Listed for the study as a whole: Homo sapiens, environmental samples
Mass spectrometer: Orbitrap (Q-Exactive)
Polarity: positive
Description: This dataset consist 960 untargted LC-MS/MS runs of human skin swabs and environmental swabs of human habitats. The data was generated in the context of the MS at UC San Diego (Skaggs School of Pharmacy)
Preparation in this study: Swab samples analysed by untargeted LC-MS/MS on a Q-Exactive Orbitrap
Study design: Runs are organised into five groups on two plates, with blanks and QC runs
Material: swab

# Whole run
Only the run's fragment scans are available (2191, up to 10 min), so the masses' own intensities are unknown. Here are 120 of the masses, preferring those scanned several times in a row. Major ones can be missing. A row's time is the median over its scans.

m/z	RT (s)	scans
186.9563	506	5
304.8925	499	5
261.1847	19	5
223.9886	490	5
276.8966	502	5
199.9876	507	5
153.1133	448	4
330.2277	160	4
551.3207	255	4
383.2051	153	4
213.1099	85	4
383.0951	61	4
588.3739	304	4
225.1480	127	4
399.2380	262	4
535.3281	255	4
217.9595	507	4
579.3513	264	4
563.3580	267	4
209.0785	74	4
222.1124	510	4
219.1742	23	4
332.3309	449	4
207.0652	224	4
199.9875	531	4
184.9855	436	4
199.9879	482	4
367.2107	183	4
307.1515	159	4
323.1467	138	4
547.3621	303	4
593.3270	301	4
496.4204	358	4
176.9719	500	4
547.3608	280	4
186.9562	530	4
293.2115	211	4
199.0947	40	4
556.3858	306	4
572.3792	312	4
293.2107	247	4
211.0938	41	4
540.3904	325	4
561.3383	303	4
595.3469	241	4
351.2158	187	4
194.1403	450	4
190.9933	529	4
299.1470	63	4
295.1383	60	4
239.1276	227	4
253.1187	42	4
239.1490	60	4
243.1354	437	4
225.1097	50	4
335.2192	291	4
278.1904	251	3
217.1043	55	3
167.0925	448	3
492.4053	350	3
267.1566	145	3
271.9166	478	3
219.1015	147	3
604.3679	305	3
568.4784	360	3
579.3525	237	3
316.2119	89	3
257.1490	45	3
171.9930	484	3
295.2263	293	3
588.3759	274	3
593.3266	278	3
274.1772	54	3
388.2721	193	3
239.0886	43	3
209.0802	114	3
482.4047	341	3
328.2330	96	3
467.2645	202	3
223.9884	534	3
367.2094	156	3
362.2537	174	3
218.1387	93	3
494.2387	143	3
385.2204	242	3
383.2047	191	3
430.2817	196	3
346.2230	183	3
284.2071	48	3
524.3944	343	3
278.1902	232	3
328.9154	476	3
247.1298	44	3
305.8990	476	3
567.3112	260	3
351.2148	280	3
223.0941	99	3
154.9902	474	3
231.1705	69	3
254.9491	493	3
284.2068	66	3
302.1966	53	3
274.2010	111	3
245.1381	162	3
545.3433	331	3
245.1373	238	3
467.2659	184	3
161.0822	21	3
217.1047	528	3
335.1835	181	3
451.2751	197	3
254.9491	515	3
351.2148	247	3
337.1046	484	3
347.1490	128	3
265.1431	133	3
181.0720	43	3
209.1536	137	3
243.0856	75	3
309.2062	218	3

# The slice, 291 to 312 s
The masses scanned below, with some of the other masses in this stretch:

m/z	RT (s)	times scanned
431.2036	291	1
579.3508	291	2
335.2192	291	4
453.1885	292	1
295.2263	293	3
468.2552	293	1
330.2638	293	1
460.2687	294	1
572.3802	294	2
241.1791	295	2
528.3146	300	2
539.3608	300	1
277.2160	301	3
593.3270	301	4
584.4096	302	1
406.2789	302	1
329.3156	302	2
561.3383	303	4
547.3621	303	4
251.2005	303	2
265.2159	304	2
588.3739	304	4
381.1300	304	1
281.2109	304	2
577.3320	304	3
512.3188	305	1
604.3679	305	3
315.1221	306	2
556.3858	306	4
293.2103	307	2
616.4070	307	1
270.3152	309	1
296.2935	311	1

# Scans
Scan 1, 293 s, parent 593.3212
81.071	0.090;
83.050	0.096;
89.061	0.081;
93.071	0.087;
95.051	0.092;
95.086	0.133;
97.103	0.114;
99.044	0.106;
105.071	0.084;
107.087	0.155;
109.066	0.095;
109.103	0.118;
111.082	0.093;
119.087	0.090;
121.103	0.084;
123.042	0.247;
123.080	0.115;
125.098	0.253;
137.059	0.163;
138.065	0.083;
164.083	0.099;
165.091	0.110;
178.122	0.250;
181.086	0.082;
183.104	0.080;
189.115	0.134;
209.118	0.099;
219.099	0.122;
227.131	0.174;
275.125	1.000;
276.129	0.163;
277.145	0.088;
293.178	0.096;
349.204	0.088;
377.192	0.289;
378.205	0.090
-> Low-mass fragments fit 99.044 C5H7O2+, 95.086 C7H11+.

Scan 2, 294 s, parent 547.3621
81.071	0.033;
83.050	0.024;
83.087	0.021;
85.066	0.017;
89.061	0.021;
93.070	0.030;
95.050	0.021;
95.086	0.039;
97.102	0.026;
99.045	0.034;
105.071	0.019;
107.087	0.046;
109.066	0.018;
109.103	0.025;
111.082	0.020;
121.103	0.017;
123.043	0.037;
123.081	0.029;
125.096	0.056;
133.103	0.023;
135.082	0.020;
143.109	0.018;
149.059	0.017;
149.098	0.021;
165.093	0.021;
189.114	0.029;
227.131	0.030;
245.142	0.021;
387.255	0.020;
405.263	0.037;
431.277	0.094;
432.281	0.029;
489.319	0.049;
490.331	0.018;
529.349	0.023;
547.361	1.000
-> Tentative composition C30H52NaO7+. This spectrum alone may not be enough to confirm it.

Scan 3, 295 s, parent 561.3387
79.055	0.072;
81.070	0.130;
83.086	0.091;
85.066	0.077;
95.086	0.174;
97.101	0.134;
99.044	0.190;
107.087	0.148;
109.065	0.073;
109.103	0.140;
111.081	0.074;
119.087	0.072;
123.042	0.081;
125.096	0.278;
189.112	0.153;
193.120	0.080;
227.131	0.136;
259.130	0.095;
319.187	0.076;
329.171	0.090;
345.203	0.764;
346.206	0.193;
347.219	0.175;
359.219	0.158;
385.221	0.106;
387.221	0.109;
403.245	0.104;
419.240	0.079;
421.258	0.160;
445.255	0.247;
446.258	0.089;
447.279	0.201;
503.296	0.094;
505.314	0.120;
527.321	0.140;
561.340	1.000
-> Likely formula C30H50O8 ([M+Na]+, ion C30H50NaO8+). (p = 0.75).
Peak formulas, by exact mass:
- 561.340 precursor
- 505.314 C27H46NaO7+ (loss of C3H4O)
- 445.255 C24H38NaO6+
- 419.240 C22H36NaO6+
- 403.245 C22H36NaO5+
- 385.221 C20H33O7+
- 359.219 C20H32NaO4+
- 347.219 C19H32NaO4+
- 345.203 C19H30NaO4+
- 329.171 C18H26NaO4+
- 319.187 C17H28NaO4+
- 259.130 C14H20NaO3+
- 193.120 C10H18NaO2+
- 189.112 C9H17O4+
- 123.042 C5H8NaO2+
- 111.081 C7H11O+
- 109.065 C7H9O+
- 99.044 C5H7O2+
- 97.101 C7H13+
- 95.086 C7H11+
- 83.086 C6H11+
- 81.070 C6H9+
- 79.055 C6H7+

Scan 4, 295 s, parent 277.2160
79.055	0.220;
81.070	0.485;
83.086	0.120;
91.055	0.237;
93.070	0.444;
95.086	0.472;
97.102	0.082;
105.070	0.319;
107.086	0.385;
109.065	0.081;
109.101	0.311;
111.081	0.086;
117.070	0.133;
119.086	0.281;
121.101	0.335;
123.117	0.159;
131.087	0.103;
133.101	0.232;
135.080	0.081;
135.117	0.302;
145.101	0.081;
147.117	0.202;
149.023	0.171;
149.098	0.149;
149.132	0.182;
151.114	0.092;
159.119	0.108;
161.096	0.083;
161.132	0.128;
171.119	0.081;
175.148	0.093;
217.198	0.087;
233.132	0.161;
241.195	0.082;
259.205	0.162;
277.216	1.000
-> Composition C18H29O2+; not identified further. (p = 1.00).
Peak formulas, by exact mass:
- 277.216 precursor
- 259.205 C18H27O+ (loss of H2O)
- 241.195 C18H25+ (loss of 2 H2O)
- 175.148 C13H19+
- 161.132 C12H17+
- 161.096 C11H13O+
- 149.132 C11H17+
- 147.117 C11H15+
- 145.101 C11H13+
- 135.117 C10H15+
- 135.080 C9H11O+
- 133.101 C10H13+
- 123.117 C9H15+
- 119.086 C9H11+
- 117.070 C9H9+
- 111.081 C7H11O+
- 109.101 C8H13+
- 109.065 C7H9O+
- 107.086 C8H11+
- 105.070 C8H9+
- 97.102 C7H13+
- 95.086 C7H11+
- 93.070 C7H9+
- 91.055 C7H7+
- 83.086 C6H11+
- 81.070 C6H9+
- 79.055 C6H7+

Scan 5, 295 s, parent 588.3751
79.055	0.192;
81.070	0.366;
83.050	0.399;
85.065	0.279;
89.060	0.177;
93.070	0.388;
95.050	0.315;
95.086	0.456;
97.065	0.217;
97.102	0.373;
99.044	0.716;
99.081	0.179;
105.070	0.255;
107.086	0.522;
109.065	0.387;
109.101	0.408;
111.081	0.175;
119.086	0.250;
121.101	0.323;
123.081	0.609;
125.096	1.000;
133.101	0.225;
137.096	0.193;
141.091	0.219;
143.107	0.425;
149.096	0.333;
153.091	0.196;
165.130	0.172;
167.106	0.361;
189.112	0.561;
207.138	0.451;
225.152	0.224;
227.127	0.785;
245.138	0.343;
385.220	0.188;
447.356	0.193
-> Tentative composition C30H54NO10+. This spectrum alone may not be enough to confirm it. (p = 0.63).
Peak formulas, by exact mass:
- 245.138 C12H21O5+
- 227.127 C12H19O4+
- 225.152 C16H19N+•
- 207.138 C13H19O2+
- 189.112 C9H17O4+
- 167.106 C10H15O2+
- 153.091 C9H13O2+
- 149.096 C10H13O+
- 143.107 C8H15O2+
- 141.091 C8H13O2+
- 137.096 C9H13O+
- 133.101 C10H13+
- 119.086 C9H11+
- 111.081 C7H11O+
- 109.101 C8H13+
- 109.065 C7H9O+
- 107.086 C8H11+
- 105.070 C8H9+
- 99.081 C6H11O+
- 99.044 C5H7O2+
- 97.102 C7H13+
- 97.065 C6H9O+
- 95.086 C7H11+
- 95.050 C6H7O+
- 93.070 C7H9+
- 89.060 C4H9O2+
- 85.065 C5H9O+
- 83.050 C5H7O+
- 81.070 C6H9+
- 79.055 C6H7+

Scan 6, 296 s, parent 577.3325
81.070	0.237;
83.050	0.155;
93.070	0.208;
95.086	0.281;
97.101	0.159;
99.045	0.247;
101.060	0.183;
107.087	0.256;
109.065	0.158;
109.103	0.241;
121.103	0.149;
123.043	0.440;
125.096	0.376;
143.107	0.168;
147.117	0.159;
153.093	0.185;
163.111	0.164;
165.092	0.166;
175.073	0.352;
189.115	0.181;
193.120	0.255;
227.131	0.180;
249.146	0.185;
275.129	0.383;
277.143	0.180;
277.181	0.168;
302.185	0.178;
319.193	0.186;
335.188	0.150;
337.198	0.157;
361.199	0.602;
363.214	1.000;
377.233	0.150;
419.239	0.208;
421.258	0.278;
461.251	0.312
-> Low-mass fragments fit 147.117 C11H15+, 143.107 C8H15O2+, 109.065 C7H9O+, 101.060 C5H9O2+, 97.101 C7H13+, 95.086 C7H11+, 93.070 C7H9+, 83.050 C5H7O+, 81.070 C6H9+.

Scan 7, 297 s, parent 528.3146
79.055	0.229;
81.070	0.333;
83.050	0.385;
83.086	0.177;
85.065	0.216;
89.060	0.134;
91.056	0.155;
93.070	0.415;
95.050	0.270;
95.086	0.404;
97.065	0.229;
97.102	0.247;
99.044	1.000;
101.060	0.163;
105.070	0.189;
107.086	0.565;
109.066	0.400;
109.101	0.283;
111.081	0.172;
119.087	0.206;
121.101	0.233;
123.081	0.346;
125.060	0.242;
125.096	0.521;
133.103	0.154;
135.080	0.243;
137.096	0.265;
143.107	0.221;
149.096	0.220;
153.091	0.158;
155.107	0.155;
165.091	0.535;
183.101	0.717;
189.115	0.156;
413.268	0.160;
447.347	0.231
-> Low-mass fragments fit 155.107 C9H15O2+, 149.096 C10H13O+, 143.107 C8H15O2+, 137.096 C9H13O+, 135.080 C9H11O+, 125.060 C7H9O2+, 111.081 C7H11O+, 109.101 C8H13+, 107.086 C8H11+, 105.070 C8H9+, 101.060 C5H9O2+, 99.044 C5H7O2+, 97.102 C7H13+, 97.065 C6H9O+, 95.086 C7H11+, 95.050 C6H7O+, 93.070 C7H9+, 89.060 C4H9O2+, 85.065 C5H9O+, 83.086 C6H11+, 83.050 C5H7O+, 81.070 C6H9+, 79.055 C6H7+. Tentative formulas, best first: C31H46NO4S+ 0.30; C25H47NNaO9+ 0.16; C27H46NO9+ 0.14.

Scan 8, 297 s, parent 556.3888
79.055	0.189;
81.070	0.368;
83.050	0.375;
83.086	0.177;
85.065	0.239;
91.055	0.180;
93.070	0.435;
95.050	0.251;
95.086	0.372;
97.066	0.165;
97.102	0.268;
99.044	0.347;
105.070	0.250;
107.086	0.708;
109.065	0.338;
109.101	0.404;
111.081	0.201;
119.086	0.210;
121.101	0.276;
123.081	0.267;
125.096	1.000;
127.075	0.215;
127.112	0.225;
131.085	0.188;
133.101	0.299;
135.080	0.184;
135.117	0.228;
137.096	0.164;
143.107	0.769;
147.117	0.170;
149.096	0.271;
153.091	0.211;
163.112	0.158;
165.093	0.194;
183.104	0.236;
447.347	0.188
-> Low-mass fragments fit 163.112 C11H15O+, 149.096 C10H13O+, 147.117 C11H15+, 143.107 C8H15O2+, 137.096 C9H13O+, 135.117 C10H15+, 135.080 C9H11O+, 133.101 C10H13+, 131.085 C10H11+, 127.112 C8H15O+, 127.075 C7H11O2+, 119.086 C9H11+, 111.081 C7H11O+, 109.101 C8H13+, 109.065 C7H9O+, 107.086 C8H11+, 105.070 C8H9+, 99.044 C5H7O2+, 97.102 C7H13+, 95.086 C7H11+, 95.050 C6H7O+, 93.070 C7H9+, 91.055 C7H7+, 85.065 C5H9O+, 83.086 C6H11+, 83.050 C5H7O+, 81.070 C6H9+, 79.055 C6H7+. Possible markers: 91.055 (benzyl or tropylium). Tentative formulas, best first: C27H60NO6P2+ 0.15.

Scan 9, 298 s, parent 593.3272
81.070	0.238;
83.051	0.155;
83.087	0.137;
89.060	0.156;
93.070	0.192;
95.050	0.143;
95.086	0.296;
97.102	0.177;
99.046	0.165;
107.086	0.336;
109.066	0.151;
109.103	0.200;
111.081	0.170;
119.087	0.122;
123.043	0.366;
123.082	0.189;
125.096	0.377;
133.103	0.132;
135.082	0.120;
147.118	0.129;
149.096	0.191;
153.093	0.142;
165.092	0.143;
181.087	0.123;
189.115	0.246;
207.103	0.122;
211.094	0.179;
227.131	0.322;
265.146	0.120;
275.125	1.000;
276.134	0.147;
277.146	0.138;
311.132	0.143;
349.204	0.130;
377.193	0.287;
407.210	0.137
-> Low-mass fragments fit 165.092 C10H13O2+, 149.096 C10H13O+, 111.081 C7H11O+, 107.086 C8H11+, 97.102 C7H13+, 95.086 C7H11+, 93.070 C7H9+, 89.060 C4H9O2+, 81.070 C6H9+. Possible markers: 89.060 (polyethylene glycol unit).

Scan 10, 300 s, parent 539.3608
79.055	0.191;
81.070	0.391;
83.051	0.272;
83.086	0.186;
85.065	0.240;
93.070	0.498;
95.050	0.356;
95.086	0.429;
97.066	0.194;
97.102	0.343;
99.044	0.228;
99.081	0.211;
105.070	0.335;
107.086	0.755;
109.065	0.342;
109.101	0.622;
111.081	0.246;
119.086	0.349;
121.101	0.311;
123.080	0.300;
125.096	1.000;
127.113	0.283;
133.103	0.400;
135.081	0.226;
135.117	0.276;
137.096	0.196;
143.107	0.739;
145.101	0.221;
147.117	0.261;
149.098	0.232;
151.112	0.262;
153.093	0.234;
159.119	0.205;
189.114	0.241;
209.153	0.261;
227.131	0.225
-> Tentative composition C30H51O8+. (p = 0.88).
Peak formulas, by exact mass:
- 209.153 C13H21O2+
- 151.112 C10H15O+
- 147.117 C11H15+
- 145.101 C11H13+
- 143.107 C8H15O2+
- 137.096 C9H13O+
- 135.117 C10H15+
- 135.081 C9H11O+
- 119.086 C9H11+
- 111.081 C7H11O+
- 109.101 C8H13+
- 109.065 C7H9O+
- 107.086 C8H11+
- 105.070 C8H9+
- 99.081 C6H11O+
- 99.044 C5H7O2+
- 97.102 C7H13+
- 95.086 C7H11+
- 95.050 C6H7O+
- 93.070 C7H9+
- 85.065 C5H9O+
- 83.086 C6H11+
- 81.070 C6H9+
- 79.055 C6H7+

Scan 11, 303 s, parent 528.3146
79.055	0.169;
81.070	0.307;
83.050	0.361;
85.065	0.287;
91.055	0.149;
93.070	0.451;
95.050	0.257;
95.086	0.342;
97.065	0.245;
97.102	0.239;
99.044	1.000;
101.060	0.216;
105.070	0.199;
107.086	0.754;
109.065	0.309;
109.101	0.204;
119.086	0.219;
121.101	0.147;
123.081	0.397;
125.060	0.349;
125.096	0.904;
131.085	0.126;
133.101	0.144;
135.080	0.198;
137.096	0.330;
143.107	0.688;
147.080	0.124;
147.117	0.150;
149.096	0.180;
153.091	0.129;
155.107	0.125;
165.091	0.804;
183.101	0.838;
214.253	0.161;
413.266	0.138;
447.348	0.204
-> Low-mass fragments fit 155.107 C9H15O2+, 149.096 C10H13O+, 147.117 C11H15+, 143.107 C8H15O2+, 137.096 C9H13O+, 135.080 C9H11O+, 133.101 C10H13+, 131.085 C10H11+, 125.060 C7H9O2+, 119.086 C9H11+, 109.101 C8H13+, 109.065 C7H9O+, 107.086 C8H11+, 105.070 C8H9+, 101.060 C5H9O2+, 99.044 C5H7O2+, 97.102 C7H13+, 97.065 C6H9O+, 95.086 C7H11+, 95.050 C6H7O+, 93.070 C7H9+, 91.055 C7H7+, 85.065 C5H9O+, 83.050 C5H7O+, 81.070 C6H9+, 79.055 C6H7+. Tentative formulas, best first: C31H46NO4S+ 0.27; C27H46NO9+ 0.11.

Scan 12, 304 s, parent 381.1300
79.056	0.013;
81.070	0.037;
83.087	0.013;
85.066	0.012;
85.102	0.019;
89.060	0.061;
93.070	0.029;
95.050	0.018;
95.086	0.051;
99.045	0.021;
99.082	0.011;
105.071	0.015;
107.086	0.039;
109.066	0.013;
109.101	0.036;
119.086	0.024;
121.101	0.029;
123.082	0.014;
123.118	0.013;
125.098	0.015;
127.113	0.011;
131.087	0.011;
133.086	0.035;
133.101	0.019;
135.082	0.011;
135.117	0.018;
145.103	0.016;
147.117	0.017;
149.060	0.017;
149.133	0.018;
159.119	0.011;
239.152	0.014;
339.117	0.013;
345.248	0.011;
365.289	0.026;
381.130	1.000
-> Level 3: related to the [M+Na]+ ion of Gibberellin A4&A7, C=C1CC23CC1CCC2C12C=CC(O)C(C)(C(=O)O1)C2C3C(=O)O, with +CO (+27.9949 Da). That gives C20H22O6 ([M+Na]+). Treat the relationship as a lead only.
Peak formulas, by exact mass:
- 381.130 precursor
- 149.060 C9H9O2+
- 147.117 C11H15+
- 135.117 C10H15+
- 133.101 C10H13+
- 119.086 C9H11+
- 109.101 C8H13+
- 107.086 C8H11+
- 99.045 C5H7O2+
- 95.086 C7H11+
- 95.050 C6H7O+
- 93.070 C7H9+
- 89.060 C4H9O2+
- 85.102 C6H13+
- 81.070 C6H9+

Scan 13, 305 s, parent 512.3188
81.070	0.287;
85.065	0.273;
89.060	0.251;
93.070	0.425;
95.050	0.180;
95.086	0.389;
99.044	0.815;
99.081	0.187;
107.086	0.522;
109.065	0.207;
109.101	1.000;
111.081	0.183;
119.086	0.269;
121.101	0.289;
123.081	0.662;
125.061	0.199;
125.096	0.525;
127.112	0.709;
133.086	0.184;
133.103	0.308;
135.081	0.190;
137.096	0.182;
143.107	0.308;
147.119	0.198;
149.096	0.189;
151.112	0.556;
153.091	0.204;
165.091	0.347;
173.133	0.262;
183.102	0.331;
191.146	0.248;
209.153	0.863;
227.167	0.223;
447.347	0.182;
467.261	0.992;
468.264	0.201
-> Neutral losses: C2H7N to 467.261. Low-mass fragments fit 173.133 C13H17+, 151.112 C10H15O+, 149.096 C10H13O+, 143.107 C8H15O2+, 137.096 C9H13O+, 135.081 C9H11O+, 133.086 C6H13O3+, 127.112 C8H15O+, 119.086 C9H11+, 111.081 C7H11O+, 109.101 C8H13+, 109.065 C7H9O+, 107.086 C8H11+, 99.081 C6H11O+, 99.044 C5H7O2+, 95.086 C7H11+, 95.050 C6H7O+, 93.070 C7H9+, 89.060 C4H9O2+, 85.065 C5H9O+, 81.070 C6H9+. Possible markers: 133.086 (polyethylene glycol unit), 89.060 (polyethylene glycol unit).

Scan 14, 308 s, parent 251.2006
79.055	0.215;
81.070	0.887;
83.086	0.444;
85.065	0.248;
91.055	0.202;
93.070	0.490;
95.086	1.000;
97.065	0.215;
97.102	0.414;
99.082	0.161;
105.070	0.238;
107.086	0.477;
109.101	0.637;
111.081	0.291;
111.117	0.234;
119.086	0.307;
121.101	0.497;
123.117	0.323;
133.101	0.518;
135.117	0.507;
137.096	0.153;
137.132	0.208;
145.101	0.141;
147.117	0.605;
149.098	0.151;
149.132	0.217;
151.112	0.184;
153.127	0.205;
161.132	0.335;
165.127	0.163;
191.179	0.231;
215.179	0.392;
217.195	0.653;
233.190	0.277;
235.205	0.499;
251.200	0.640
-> Composition C16H27O2+; not identified further. (p = 1.00).
Peak formulas, by exact mass:
- 251.200 precursor
- 233.190 C16H25O+ (loss of H2O)
- 215.179 C16H23+ (loss of 2 H2O)
- 191.179 C14H23+ (loss of C2H4O2)
- 165.127 C11H17O+ (loss of C5H10O)
- 161.132 C12H17+ (loss of C4H10O2)
- 153.127 C10H17O+ (loss of C6H10O)
- 151.112 C10H15O+
- 149.132 C11H17+
- 147.117 C11H15+
- 137.132 C10H17+
- 137.096 C9H13O+
- 135.117 C10H15+
- 133.101 C10H13+
- 123.117 C9H15+
- 119.086 C9H11+
- 111.117 C8H15+
- 111.081 C7H11O+
- 109.101 C8H13+
- 107.086 C8H11+
- 105.070 C8H9+
- 97.102 C7H13+
- 97.065 C6H9O+
- 95.086 C7H11+
- 93.070 C7H9+
- 91.055 C7H7+
- 85.065 C5H9O+
- 83.086 C6H11+
- 81.070 C6H9+
- 79.055 C6H7+

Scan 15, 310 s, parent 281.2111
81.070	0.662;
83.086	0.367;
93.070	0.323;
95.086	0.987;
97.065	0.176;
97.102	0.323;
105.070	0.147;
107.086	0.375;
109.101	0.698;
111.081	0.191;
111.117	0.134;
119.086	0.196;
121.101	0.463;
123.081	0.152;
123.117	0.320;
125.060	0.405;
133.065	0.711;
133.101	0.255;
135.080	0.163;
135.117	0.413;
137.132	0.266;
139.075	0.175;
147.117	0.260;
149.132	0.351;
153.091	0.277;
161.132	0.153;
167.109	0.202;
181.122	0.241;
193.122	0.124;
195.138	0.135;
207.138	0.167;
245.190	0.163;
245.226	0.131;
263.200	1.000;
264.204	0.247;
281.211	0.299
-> Likely formula C17H28O3 ([M+H]+, ion C17H29O3+). (p = 0.91).
Peak formulas, by exact mass:
- 281.211 precursor
- 263.200 C17H27O2+ (loss of H2O)
- 245.190 C17H25O+ (loss of 2 H2O)
- 207.138 C13H19O2+ (loss of C4H10O)
- 195.138 C12H19O2+ (loss of C5H10O)
- 193.122 C12H17O2+ (loss of C5H12O)
- 181.122 C11H17O2+
- 161.132 C12H17+
- 153.091 C9H13O2+
- 149.132 C11H17+
- 147.117 C11H15+
- 139.075 C8H11O2+
- 137.132 C10H17+
- 135.117 C10H15+
- 135.080 C9H11O+
- 133.101 C10H13+
- 133.065 C9H9O+
- 125.060 C7H9O2+
- 123.117 C9H15+
- 119.086 C9H11+
- 111.117 C8H15+
- 111.081 C7H11O+
- 109.101 C8H13+
- 107.086 C8H11+
- 105.070 C8H9+
- 97.102 C7H13+
- 97.065 C6H9O+
- 95.086 C7H11+
- 93.070 C7H9+
- 83.086 C6H11+
- 81.070 C6H9+

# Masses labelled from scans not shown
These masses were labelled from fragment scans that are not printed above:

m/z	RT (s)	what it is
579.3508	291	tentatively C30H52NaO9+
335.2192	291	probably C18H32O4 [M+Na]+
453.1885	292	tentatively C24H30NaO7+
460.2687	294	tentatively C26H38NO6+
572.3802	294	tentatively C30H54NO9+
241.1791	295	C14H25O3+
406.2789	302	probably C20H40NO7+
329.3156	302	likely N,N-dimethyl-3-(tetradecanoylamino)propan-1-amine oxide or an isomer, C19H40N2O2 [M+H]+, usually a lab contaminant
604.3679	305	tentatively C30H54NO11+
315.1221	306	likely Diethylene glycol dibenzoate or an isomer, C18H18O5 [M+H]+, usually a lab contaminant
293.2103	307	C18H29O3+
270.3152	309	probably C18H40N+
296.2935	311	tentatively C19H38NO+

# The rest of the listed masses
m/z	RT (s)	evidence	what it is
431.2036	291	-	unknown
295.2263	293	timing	probably [M+H-H2O]+ of the molecule that gives 335.2192 (C18H32O4)
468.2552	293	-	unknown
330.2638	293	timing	probably [M+NH4]+ of the molecule that gives 335.2192 (C18H32O4)
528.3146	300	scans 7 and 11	unknown
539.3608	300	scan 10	tentatively C30H51O8+
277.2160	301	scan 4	C18H29O2+
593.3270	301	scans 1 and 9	unknown
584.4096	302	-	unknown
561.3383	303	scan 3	probably C30H50O8 [M+Na]+
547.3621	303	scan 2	tentatively C30H52NaO7+
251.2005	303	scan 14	C16H27O2+
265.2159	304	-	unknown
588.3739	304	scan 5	tentatively C30H54NO10+
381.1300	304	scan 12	probably C20H22O6 [M+Na]+
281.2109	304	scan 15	probably C17H28O3 [M+H]+
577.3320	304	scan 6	unknown
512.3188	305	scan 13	unknown
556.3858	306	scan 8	unknown
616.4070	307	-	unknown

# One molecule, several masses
- At 291 s, 3 masses probably come from one molecule, C18H32O4: 335.2192 [M+Na]+, 330.2638 [M+NH4]+ and 295.2263 [M+H-H2O]+.